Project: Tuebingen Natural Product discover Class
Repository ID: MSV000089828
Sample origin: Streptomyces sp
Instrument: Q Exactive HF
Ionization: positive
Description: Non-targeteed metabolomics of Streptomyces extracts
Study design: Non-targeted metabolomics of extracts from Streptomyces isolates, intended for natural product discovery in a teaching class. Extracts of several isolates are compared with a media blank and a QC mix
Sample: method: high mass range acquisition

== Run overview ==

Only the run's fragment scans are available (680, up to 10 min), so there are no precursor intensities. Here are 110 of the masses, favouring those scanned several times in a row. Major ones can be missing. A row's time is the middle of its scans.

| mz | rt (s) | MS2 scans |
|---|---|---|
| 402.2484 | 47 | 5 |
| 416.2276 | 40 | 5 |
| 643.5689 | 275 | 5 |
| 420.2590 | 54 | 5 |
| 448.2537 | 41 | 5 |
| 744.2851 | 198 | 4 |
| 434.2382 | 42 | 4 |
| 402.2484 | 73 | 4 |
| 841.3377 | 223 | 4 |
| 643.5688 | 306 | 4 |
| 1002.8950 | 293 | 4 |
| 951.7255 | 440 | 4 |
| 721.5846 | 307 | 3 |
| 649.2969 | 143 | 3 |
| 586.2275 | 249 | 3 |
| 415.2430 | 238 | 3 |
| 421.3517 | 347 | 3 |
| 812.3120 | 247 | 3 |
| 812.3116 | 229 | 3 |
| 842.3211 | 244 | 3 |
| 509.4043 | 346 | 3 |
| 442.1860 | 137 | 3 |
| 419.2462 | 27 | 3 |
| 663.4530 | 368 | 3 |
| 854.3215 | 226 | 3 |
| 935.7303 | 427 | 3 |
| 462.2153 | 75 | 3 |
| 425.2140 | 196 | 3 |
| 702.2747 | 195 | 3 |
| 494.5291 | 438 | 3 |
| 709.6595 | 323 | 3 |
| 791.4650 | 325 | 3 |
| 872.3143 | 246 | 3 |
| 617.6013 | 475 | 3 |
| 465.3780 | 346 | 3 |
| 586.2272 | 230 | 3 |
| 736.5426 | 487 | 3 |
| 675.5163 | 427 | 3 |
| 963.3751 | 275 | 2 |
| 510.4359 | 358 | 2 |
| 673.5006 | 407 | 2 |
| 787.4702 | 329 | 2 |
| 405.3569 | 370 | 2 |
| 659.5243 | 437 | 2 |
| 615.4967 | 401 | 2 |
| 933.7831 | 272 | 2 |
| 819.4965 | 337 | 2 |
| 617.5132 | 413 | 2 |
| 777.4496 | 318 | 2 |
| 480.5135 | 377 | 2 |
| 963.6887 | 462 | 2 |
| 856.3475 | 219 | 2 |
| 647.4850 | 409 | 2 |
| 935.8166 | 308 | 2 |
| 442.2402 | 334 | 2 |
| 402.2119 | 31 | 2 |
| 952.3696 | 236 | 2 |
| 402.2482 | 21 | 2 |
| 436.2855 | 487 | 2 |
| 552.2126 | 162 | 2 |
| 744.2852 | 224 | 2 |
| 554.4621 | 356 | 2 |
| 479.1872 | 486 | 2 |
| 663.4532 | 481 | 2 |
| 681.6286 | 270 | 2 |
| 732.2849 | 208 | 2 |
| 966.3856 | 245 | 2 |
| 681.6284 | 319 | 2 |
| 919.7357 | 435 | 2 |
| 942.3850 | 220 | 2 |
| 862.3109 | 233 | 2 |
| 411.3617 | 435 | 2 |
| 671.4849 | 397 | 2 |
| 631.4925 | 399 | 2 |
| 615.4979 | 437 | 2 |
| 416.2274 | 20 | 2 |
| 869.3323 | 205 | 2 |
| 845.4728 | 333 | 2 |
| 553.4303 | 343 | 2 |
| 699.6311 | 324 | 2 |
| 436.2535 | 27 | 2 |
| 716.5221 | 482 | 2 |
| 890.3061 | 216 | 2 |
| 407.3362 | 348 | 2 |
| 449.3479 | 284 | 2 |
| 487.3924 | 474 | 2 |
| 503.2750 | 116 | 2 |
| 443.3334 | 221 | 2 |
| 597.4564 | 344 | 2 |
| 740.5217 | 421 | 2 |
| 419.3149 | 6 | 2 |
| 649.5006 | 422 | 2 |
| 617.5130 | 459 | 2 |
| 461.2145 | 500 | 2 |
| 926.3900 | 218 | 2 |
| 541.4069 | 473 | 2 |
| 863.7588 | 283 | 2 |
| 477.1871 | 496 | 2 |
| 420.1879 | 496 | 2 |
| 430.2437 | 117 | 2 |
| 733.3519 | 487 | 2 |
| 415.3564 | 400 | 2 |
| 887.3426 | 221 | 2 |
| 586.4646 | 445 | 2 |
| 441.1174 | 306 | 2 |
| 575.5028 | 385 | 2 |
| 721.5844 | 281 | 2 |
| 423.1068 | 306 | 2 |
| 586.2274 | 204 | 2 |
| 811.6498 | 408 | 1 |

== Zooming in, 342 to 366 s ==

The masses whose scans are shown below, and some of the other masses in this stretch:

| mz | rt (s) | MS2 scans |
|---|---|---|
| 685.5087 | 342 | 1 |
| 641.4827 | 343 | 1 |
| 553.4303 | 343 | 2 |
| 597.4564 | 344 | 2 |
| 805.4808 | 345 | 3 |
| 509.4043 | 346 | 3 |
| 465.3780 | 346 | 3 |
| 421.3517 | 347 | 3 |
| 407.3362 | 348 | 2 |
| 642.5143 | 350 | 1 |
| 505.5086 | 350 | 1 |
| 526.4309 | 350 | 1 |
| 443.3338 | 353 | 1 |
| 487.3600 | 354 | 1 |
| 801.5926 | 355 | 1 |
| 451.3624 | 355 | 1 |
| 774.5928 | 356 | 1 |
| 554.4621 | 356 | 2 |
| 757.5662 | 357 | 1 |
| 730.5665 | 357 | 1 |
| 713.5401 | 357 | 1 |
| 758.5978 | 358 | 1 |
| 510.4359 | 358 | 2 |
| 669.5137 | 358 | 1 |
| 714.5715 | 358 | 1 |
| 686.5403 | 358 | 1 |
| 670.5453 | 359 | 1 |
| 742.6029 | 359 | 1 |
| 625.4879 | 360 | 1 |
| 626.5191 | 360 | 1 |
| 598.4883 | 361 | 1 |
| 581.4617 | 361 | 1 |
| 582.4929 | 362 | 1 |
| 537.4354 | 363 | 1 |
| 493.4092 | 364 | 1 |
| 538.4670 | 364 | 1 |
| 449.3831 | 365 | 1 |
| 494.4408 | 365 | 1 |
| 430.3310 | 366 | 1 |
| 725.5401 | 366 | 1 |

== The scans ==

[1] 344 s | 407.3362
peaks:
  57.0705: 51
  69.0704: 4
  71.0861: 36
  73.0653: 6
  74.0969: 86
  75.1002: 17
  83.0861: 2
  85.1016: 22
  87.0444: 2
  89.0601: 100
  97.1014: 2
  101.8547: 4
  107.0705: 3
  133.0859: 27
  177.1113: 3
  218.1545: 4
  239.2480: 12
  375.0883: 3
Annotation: Likely Laureth-5, CCCCCCCCCCCCOCCOCCOCCOCCOCCO or a close isomer (C22H46O6, [M+H]+). Estimated probability 0.85.
Peak assignments:
- 57.0705 C4H9+
- 71.0861 C5H11+
- 73.0653 C4H9O+
- 85.1016 C6H13+

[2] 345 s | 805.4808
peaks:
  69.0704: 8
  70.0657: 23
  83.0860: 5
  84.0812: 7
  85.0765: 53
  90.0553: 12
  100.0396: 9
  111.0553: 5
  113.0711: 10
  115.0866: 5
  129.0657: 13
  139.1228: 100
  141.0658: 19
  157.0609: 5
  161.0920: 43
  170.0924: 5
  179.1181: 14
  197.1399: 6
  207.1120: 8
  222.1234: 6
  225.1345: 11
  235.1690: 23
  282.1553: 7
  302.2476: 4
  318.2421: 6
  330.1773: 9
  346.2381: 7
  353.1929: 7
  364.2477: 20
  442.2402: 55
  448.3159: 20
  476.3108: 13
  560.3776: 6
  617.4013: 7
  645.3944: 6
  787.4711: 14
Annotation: C39H65N8O10+; most likely C39H64N8O10 as [M+H]+. No structure assigned. Estimated probability 0.75.
Peak assignments:
- 69.0704 C5H9+
- 70.0657 C4H8N+
- 83.0860 C6H11+
- 84.0812 C5H10N+
- 85.0765 C4H9N2+
- 90.0553 C3H8NO2+
- 100.0396 C4H6NO2+
- 111.0553 C5H7N2O+
- 113.0711 C5H9N2O+
- 115.0866 C5H11N2O+
- 129.0657 C5H9N2O2+
- 139.1228 C8H15N2+
- 141.0658 C6H9N2O2+
- 157.0609 C6H9N2O3+
- 161.0920 C6H13N2O3+
- 170.0924 C7H12N3O2+
- 179.1181 C10H15N2O+
- 197.1399 C9H17N4O+
- 222.1234 C11H16N3O2+
- 235.1690 C15H23O2+
- 282.1553 C11H24NO7+
- 302.2476 C20H32NO+
- 330.1773 C13H24N5O5+
- 346.2381 C21H32NO3+
- 560.3776 C25H50N7O7+
- 645.3944 C28H53N8O9+ loss of C11H12O
- 787.4711 C39H63N8O9+ loss of H2O

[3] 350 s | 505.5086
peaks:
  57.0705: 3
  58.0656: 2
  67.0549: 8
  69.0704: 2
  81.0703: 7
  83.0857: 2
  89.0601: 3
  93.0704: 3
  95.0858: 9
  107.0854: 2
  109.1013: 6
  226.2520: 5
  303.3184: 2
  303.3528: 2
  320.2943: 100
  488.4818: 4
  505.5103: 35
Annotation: Formula candidates: C33H65N2O+ 0.91. Top candidate: [M+H]+ of C33H64N2O. If C33H65N2O+: assigned ions: 320.2943 C21H38NO+, 109.1013 C8H13+, 95.0858 C7H11+, 81.0703 C6H9+, 67.0549 C5H7+.

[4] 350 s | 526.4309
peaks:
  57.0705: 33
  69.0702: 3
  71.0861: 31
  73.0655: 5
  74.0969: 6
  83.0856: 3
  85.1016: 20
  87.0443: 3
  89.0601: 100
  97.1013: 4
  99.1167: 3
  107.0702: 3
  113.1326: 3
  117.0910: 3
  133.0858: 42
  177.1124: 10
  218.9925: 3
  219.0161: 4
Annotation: [M+NH4]+ of C27H56O8; a weak lead is CCCCCCCCCCCCCOCCOCCOCCOCCOCCOCCOCCO or something close to it. Estimated probability 0.69. Likely class: Organooxygen compounds.
Peak assignments:
- 57.0705 C4H9+
- 71.0861 C5H11+
- 73.0655 C4H9O+
- 85.1016 C6H13+

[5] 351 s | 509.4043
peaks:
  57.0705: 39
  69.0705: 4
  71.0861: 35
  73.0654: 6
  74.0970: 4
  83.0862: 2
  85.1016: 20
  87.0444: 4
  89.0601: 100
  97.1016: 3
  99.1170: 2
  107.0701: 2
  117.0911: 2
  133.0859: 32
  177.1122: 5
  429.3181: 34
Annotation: Elutes with scan 4, and the two masses fit one molecule, C27H56O8, as [M+NH4]+ there and [M+H]+ here. That would make the ion C27H57O8+.
Peak assignments:
- 57.0705 C4H9+
- 69.0705 C5H9+
- 71.0861 C5H11+
- 73.0654 C4H9O+
- 85.1016 C6H13+
- 87.0444 C4H7O2+

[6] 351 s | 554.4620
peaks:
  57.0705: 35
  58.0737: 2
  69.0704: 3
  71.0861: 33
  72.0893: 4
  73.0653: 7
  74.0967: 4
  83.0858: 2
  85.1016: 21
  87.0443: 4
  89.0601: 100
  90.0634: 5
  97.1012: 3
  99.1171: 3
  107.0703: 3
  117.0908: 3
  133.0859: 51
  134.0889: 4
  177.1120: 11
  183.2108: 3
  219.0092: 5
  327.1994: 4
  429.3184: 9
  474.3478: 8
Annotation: [M+NH4]+ of C29H60O8; a weak lead is CCCCCCCCCCCCCCCOCCOCCOCCOCCOCCOCCOCCO or something close to it. Estimated probability 0.63.
Peak assignments:
- 57.0705 C4H9+
- 71.0861 C5H11+
- 73.0653 C4H9O+
- 85.1016 C6H13+
- 87.0443 C4H7O2+

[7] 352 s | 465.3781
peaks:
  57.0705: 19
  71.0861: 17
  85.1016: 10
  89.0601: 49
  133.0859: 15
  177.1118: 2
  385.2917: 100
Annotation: C25H53O7+; most likely C25H52O7 as [M+H]+. No structure assigned. Estimated probability 0.86.
Ranked candidates for C25H52O7 [M+H]+:
- CCCCCCCCCCCCCOCCOCCOCCOCCOCCOCCO, p=0.34
- CCCCCCCCCCCCOCC(C)OCCOCCOCCOCCOCCO (in silico), p=0.03
- CCCCCCCCCCCCOCCCOCCOCCOCCOCCOCCO (in silico), p=0.03
- something else, p=0.60
Peak assignments:
- 57.0705 C4H9+
- 71.0861 C5H11+
- 85.1016 C6H13+

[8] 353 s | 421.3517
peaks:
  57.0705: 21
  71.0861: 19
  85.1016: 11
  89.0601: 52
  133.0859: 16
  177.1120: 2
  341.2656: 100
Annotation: C23H49O6+; most likely C23H48O6 as [M+H]+. No structure assigned. Estimated probability 0.97.
Peak assignments:
- 57.0705 C4H9+
- 71.0861 C5H11+
- 85.1016 C6H13+

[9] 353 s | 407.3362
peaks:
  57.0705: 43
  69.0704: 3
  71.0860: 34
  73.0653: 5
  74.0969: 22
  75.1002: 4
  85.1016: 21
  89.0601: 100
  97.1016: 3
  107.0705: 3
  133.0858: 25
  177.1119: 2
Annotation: Laureth-5, C22H46O6, [M+H]+, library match (level 2). SMILES C(CCCC)CCCCCCCOCCOCCOCCOCCOCCO Chain, branch and double-bond positions are not determined. Class: Organooxygen compounds.
Peak assignments:
- 57.0705 C4H9+
- 69.0704 C5H9+
- 71.0860 C5H11+
- 73.0653 C4H9O+
- 85.1016 C6H13+
- 97.1016 C7H13+

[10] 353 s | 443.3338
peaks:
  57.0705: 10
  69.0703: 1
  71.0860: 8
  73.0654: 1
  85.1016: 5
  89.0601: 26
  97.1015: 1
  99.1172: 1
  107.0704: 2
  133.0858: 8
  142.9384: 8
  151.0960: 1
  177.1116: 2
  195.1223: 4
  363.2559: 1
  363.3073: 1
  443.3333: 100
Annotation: C23H48NaO6+; most likely C23H48O6 as [M+Na]+. No structure assigned. Estimated probability 0.92. Likely class: Organooxygen compounds. Another ion of the same compound would help confirm this.
Peak assignments:
- 57.0705 C4H9+
- 71.0860 C5H11+
- 85.1016 C6H13+
- 107.0704 C4H11O3+
- 195.1223 C8H19O5+
- 443.3333 precursor

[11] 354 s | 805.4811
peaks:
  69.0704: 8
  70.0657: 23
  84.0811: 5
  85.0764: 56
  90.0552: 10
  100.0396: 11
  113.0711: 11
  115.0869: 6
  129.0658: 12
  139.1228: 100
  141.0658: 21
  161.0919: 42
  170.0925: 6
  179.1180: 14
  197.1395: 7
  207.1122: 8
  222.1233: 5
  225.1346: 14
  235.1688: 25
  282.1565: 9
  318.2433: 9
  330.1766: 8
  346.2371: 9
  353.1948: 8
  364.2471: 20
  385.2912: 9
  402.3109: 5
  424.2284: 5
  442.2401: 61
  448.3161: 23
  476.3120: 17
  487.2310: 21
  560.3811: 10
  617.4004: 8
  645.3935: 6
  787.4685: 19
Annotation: C39H65N8O10+; most likely C39H64N8O10 as [M+H]+. No structure assigned. Estimated probability 0.75.
Peak assignments:
- 69.0704 C5H9+
- 70.0657 C4H8N+
- 84.0811 C5H10N+
- 85.0764 C4H9N2+
- 90.0552 C3H8NO2+
- 100.0396 C4H6NO2+
- 113.0711 C5H9N2O+
- 115.0869 C5H11N2O+
- 129.0658 C5H9N2O2+
- 139.1228 C8H15N2+
- 141.0658 C6H9N2O2+
- 161.0919 C6H13N2O3+
- 170.0925 C7H12N3O2+
- 179.1180 C10H15N2O+
- 197.1395 C9H17N4O+
- 207.1122 C11H15N2O2+
- 222.1233 C11H16N3O2+
- 225.1346 C10H17N4O2+
- 235.1688 C15H23O2+
- 282.1565 C12H20N5O3+
- 318.2433 C20H32NO2+
- 330.1766 C12H28NO9+
- 442.2401 C17H36N3O10+
- 476.3120 C26H42N3O5+
- 487.2310 C23H31N6O6+
- 645.3935 C28H53N8O9+ loss of C11H12O

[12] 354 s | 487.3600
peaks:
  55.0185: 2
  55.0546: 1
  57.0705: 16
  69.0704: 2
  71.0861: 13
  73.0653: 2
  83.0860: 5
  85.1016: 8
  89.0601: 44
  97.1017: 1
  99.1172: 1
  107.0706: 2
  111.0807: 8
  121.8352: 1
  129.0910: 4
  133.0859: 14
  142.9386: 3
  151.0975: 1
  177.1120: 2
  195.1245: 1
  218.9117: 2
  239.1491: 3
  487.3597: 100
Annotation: C25H52NaO7+; most likely C25H52O7 as [M+Na]+. No structure assigned. Estimated probability 0.83. Likely class: Organooxygen compounds. Another ion of the same compound would help confirm this.
Peak assignments:
- 55.0185 C3H3O+
- 57.0705 C4H9+
- 69.0704 C5H9+
- 71.0861 C5H11+
- 73.0653 C4H9O+
- 83.0860 C6H11+
- 85.1016 C6H13+
- 111.0807 C7H11O+
- 129.0910 C7H13O2+
- 239.1491 C10H23O6+
- 487.3597 precursor

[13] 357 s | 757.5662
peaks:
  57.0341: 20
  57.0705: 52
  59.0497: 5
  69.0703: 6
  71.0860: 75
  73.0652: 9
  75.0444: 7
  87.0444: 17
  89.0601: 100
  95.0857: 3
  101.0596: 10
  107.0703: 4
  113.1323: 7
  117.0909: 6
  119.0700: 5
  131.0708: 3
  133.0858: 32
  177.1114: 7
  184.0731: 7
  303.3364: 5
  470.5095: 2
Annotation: Composition C39H81O13+; not identified further. Estimated probability 0.97. Likely class: Organooxygen compounds.
Peak assignments:
- 57.0341 C3H5O+
- 57.0705 C4H9+
- 59.0497 C3H7O+
- 69.0703 C5H9+
- 71.0860 C5H11+
- 73.0652 C4H9O+
- 75.0444 C3H7O2+
- 87.0444 C4H7O2+
- 89.0601 C4H9O2+
- 101.0596 C5H9O2+
- 107.0703 C4H11O3+
- 113.1323 C8H17+
- 117.0909 C6H13O2+
- 119.0700 C5H11O3+
- 133.0858 C6H13O3+
- 177.1114 C8H17O4+

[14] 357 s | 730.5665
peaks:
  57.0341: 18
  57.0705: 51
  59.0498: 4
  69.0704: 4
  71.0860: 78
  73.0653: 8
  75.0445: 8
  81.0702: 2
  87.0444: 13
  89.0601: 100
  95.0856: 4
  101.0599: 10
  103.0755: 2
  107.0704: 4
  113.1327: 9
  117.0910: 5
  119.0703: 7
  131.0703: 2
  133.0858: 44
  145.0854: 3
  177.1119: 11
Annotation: [M+NH4]+ of C37H76O12; a weak lead is CCCCCCCCCCCCCCCOCCOCCOCCOCCOCCOCCOCCOCCOCCOCCOCCO or something close to it. Estimated probability 0.50.
Peak assignments:
- 57.0341 C3H5O+
- 57.0705 C4H9+
- 59.0498 C3H7O+
- 69.0704 C5H9+
- 71.0860 C5H11+
- 73.0653 C4H9O+
- 75.0445 C3H7O2+
- 87.0444 C4H7O2+
- 89.0601 C4H9O2+
- 95.0856 C7H11+
- 101.0599 C5H9O2+
- 113.1327 C8H17+
- 117.0910 C6H13O2+
- 119.0703 C5H11O3+
- 133.0858 C6H13O3+
- 177.1119 C8H17O4+

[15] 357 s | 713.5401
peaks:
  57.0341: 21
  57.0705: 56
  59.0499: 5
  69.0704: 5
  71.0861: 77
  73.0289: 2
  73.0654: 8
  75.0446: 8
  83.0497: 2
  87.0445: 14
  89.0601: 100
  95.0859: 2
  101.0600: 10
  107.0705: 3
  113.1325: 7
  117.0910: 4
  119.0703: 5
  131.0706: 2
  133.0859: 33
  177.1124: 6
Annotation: Comes out with scan 14, and together they fit one molecule, C37H76O12, as [M+NH4]+ there and [M+H]+ here. So this ion is probably C37H77O12+.
Peak assignments:
- 57.0341 C3H5O+
- 57.0705 C4H9+
- 59.0499 C3H7O+
- 69.0704 C5H9+
- 71.0861 C5H11+
- 73.0654 C4H9O+
- 75.0446 C3H7O2+
- 87.0445 C4H7O2+
- 89.0601 C4H9O2+
- 101.0600 C5H9O2+
- 113.1325 C8H17+
- 117.0910 C6H13O2+
- 119.0703 C5H11O3+
- 133.0859 C6H13O3+
- 177.1124 C8H17O4+

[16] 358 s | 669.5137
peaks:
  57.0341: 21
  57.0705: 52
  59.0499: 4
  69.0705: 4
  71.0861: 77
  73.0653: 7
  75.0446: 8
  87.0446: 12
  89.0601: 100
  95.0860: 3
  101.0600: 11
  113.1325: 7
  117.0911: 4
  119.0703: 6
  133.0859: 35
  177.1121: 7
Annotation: Composition C35H73O11+; not identified further. Estimated probability 0.98. Likely class: Organooxygen compounds.
Peak assignments:
- 57.0341 C3H5O+
- 57.0705 C4H9+
- 59.0499 C3H7O+
- 69.0705 C5H9+
- 71.0861 C5H11+
- 73.0653 C4H9O+
- 75.0446 C3H7O2+
- 87.0446 C4H7O2+
- 89.0601 C4H9O2+
- 101.0600 C5H9O2+
- 113.1325 C8H17+
- 117.0911 C6H13O2+
- 119.0703 C5H11O3+
- 133.0859 C6H13O3+
- 177.1121 C8H17O4+

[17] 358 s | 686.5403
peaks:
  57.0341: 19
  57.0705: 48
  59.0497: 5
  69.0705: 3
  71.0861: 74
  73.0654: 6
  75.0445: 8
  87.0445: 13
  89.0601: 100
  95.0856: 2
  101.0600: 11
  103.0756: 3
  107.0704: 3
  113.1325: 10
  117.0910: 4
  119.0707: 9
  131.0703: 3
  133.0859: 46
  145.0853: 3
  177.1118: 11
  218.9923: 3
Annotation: [M+NH4]+ of C35H72O11; a weak lead is CCCCCCCCCCCCCCCOCCOCCOCCOCCOCCOCCOCCOCCOCCOCCO or something close to it. Estimated probability 0.52. Likely class: Organooxygen compounds.
Ranked candidates for C35H72O11 [M+NH4]+:
- CCCCCCCCCCCCCCCOCCOCCOCCOCCOCCOCCOCCOCCOCCOCCO, p=0.40
- something else, p=0.60
Peak assignments:
- 57.0341 C3H5O+
- 57.0705 C4H9+
- 59.0497 C3H7O+
- 71.0861 C5H11+
- 73.0654 C4H9O+
- 75.0445 C3H7O2+
- 87.0445 C4H7O2+
- 89.0601 C4H9O2+
- 101.0600 C5H9O2+
- 113.1325 C8H17+
- 117.0910 C6H13O2+
- 119.0707 C5H11O3+
- 133.0859 C6H13O3+
- 177.1118 C8H17O4+

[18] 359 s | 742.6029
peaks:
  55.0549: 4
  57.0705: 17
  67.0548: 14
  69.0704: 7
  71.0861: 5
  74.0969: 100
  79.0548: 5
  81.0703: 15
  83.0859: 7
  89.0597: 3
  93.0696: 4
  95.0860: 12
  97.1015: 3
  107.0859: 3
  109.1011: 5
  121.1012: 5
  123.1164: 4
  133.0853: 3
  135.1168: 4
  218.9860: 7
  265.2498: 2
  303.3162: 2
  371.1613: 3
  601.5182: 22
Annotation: By mass alone: 95.0860 C7H11+, 83.0859 C6H11+, 81.0703 C6H9+, 74.0969 C4H12N+, 69.0704 C5H9+, 67.0548 C5H7+.

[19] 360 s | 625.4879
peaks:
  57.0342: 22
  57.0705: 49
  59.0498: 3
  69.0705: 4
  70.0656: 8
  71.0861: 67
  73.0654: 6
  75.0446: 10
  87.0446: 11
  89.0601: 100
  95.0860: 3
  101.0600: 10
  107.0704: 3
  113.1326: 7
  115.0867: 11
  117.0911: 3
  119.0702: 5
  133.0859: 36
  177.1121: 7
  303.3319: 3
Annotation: Composition C33H69O10+; not identified further. Estimated probability 0.92.
Peak assignments:
- 57.0342 C3H5O+
- 57.0705 C4H9+
- 71.0861 C5H11+
- 73.0654 C4H9O+
- 75.0446 C3H7O2+
- 87.0446 C4H7O2+
- 89.0601 C4H9O2+
- 101.0600 C5H9O2+
- 113.1326 C8H17+
- 119.0702 C5H11O3+
- 133.0859 C6H13O3+
- 177.1121 C8H17O4+

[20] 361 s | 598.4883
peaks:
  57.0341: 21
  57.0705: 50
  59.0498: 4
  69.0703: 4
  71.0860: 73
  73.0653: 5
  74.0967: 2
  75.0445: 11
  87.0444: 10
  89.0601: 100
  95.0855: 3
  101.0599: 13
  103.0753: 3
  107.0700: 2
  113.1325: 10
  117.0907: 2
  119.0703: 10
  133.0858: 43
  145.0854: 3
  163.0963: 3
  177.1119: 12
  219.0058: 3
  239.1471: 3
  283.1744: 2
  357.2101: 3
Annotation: [M+NH4]+ of C31H64O9; a weak lead is CCCCCCCCCCCCCCCOCCOCCOCCOCCOCCOCCOCCOCCO or something close to it. Estimated probability 0.50.
Peak assignments:
- 57.0341 C3H5O+
- 57.0705 C4H9+
- 71.0860 C5H11+
- 73.0653 C4H9O+
- 75.0445 C3H7O2+
- 87.0444 C4H7O2+
- 101.0599 C5H9O2+
- 113.1325 C8H17+
- 119.0703 C5H11O3+

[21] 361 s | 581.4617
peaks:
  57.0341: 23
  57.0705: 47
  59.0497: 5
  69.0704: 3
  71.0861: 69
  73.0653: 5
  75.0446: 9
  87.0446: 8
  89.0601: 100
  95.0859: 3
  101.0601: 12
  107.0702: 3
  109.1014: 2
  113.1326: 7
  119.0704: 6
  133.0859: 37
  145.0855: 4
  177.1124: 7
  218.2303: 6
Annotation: Comes out with scan 20, and the two masses fit one molecule, C31H64O9, as [M+NH4]+ there and [M+H]+ here. That would make the ion C31H65O9+.
Peak assignments:
- 57.0341 C3H5O+
- 57.0705 C4H9+
- 59.0497 C3H7O+
- 71.0861 C5H11+
- 73.0653 C4H9O+
- 75.0446 C3H7O2+
- 87.0446 C4H7O2+
- 101.0601 C5H9O2+
- 113.1326 C8H17+
- 119.0704 C5H11O3+

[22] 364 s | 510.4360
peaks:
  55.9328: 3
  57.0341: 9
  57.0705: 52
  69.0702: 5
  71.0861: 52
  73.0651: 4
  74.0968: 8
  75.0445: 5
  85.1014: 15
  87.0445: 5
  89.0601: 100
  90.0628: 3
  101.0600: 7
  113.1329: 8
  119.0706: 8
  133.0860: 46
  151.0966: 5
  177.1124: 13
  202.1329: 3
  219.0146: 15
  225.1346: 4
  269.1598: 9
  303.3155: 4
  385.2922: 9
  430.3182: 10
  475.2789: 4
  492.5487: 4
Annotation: [M+NH4]+ of C27H56O7; a weak lead is CCCCCCCCCCCCCCCOCCOCCOCCOCCOCCOCCO or something close to it. Estimated probability 0.52.
Peak assignments:
- 57.0341 C3H5O+
- 57.0705 C4H9+
- 69.0702 C5H9+
- 71.0861 C5H11+
- 73.0651 C4H9O+
- 75.0445 C3H7O2+
- 85.1014 C6H13+
- 87.0445 C4H7O2+
- 101.0600 C5H9O2+
- 113.1329 C8H17+
- 119.0706 C5H11O3+
- 151.0966 C6H15O4+
- 269.1598 C11H25O7+

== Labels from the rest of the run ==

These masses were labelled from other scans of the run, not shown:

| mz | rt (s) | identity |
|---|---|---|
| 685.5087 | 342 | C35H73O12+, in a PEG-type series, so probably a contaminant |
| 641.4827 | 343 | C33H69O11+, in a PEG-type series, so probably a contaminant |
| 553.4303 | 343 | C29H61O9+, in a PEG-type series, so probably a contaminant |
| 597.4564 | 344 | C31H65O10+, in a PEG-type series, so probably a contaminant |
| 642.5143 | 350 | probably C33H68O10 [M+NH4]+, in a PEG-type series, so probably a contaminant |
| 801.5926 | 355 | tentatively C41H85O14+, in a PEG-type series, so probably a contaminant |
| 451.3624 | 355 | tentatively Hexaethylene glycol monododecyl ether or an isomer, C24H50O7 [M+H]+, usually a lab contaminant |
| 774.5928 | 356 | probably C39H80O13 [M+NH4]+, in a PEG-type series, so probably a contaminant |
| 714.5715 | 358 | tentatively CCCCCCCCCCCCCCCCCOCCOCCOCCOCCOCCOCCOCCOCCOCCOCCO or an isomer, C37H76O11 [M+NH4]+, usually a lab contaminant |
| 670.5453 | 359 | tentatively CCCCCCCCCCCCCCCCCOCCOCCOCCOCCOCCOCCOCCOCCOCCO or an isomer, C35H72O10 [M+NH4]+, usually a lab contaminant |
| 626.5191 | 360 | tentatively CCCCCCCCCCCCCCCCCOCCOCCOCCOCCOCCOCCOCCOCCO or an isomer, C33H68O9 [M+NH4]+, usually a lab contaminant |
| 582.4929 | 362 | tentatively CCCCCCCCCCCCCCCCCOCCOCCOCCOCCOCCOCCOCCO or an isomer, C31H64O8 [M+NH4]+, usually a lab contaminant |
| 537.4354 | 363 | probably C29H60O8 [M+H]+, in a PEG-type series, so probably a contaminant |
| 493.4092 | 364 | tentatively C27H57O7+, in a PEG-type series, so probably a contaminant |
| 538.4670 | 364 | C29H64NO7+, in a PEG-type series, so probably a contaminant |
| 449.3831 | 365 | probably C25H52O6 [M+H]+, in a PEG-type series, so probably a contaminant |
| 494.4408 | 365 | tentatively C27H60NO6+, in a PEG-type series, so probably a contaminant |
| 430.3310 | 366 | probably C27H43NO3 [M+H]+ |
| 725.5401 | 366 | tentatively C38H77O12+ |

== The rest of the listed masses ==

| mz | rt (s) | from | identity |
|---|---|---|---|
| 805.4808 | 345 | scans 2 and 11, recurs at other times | probably C39H64N8O10 [M+H]+ (perhaps background, or a peak's tail) |
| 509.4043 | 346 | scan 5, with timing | probably [M+H]+ of the molecule that gives 526.4309 (tentatively CCCCCCCCCCCCCOCCOCCOCCOCCOCCOCCOCCO or an isomer), usually a lab contaminant |
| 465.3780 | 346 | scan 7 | probably C25H52O7 [M+H]+, in a PEG-type series, so probably a contaminant |
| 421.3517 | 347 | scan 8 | probably C23H48O6 [M+H]+, in a PEG-type series, so probably a contaminant |
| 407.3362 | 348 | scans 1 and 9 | likely Laureth-5 or an isomer, C22H46O6 [M+H]+, usually a lab contaminant |
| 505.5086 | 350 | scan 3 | unlabelled |
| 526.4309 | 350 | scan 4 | tentatively CCCCCCCCCCCCCOCCOCCOCCOCCOCCOCCOCCO or an isomer, C27H56O8 [M+NH4]+, usually a lab contaminant |
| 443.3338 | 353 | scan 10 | probably C23H48O6 [M+Na]+ |
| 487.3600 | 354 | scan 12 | probably C25H52O7 [M+Na]+ |
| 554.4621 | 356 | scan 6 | tentatively CCCCCCCCCCCCCCCOCCOCCOCCOCCOCCOCCOCCO or an isomer, C29H60O8 [M+NH4]+, usually a lab contaminant |
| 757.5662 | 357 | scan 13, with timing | probably [M+H]+ of the molecule that gives 774.5928 (C39H80O13), in a PEG-type series, so probably a contaminant |
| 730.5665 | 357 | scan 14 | tentatively CCCCCCCCCCCCCCCOCCOCCOCCOCCOCCOCCOCCOCCOCCOCCOCCO or an isomer, C37H76O12 [M+NH4]+, usually a lab contaminant |
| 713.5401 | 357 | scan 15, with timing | probably [M+H]+ of the molecule that gives 730.5665 (C37H76O12), usually a lab contaminant |
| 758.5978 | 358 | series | likely an ethoxylated polymer, one of a series with steps of C2H4O |
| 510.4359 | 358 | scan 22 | tentatively CCCCCCCCCCCCCCCOCCOCCOCCOCCOCCOCCO or an isomer, C27H56O7 [M+NH4]+, usually a lab contaminant |
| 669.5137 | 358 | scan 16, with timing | probably [M+H]+ of the molecule that gives 686.5403 (C35H72O11), usually a lab contaminant |
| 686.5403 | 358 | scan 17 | tentatively CCCCCCCCCCCCCCCOCCOCCOCCOCCOCCOCCOCCOCCOCCOCCO or an isomer, C35H72O11 [M+NH4]+, usually a lab contaminant |
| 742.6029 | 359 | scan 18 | unlabelled |
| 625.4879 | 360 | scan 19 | C33H69O10+, in a PEG-type series, so probably a contaminant |
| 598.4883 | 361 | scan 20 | tentatively CCCCCCCCCCCCCCCOCCOCCOCCOCCOCCOCCOCCOCCO or an isomer, C31H64O9 [M+NH4]+, usually a lab contaminant |
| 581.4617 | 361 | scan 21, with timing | probably [M+H]+ of the molecule that gives 598.4883 (tentatively CCCCCCCCCCCCCCCOCCOCCOCCOCCOCCOCCOCCOCCO or an isomer), usually a lab contaminant |

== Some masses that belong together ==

- At 350 s, 2 masses probably come from one molecule, tentatively CCCCCCCCCCCCCOCCOCCOCCOCCOCCOCCOCCO or an isomer (C27H56O8), usually a lab contaminant: 526.4309 [M+NH4]+ and 509.4043 [M+H]+.
- At 356 s, 2 masses probably come from one molecule, C39H80O13, in a PEG-type series, so probably a contaminant: 774.5928 [M+NH4]+ and 757.5662 [M+H]+.
- At 357 s, 2 masses probably come from one molecule, tentatively CCCCCCCCCCCCCCCOCCOCCOCCOCCOCCOCCOCCOCCOCCOCCOCCO or an isomer (C37H76O12), usually a lab contaminant: 730.5665 [M+NH4]+ and 713.5401 [M+H]+.
- At 358 s, 2 masses probably come from one molecule, tentatively CCCCCCCCCCCCCCCOCCOCCOCCOCCOCCOCCOCCOCCOCCOCCO or an isomer (C35H72O11), usually a lab contaminant: 686.5403 [M+NH4]+ and 669.5137 [M+H]+.
- At 361 s, 2 masses probably come from one molecule, tentatively CCCCCCCCCCCCCCCOCCOCCOCCOCCOCCOCCOCCOCCO or an isomer (C31H64O9), usually a lab contaminant: 598.4883 [M+NH4]+ and 581.4617 [M+H]+.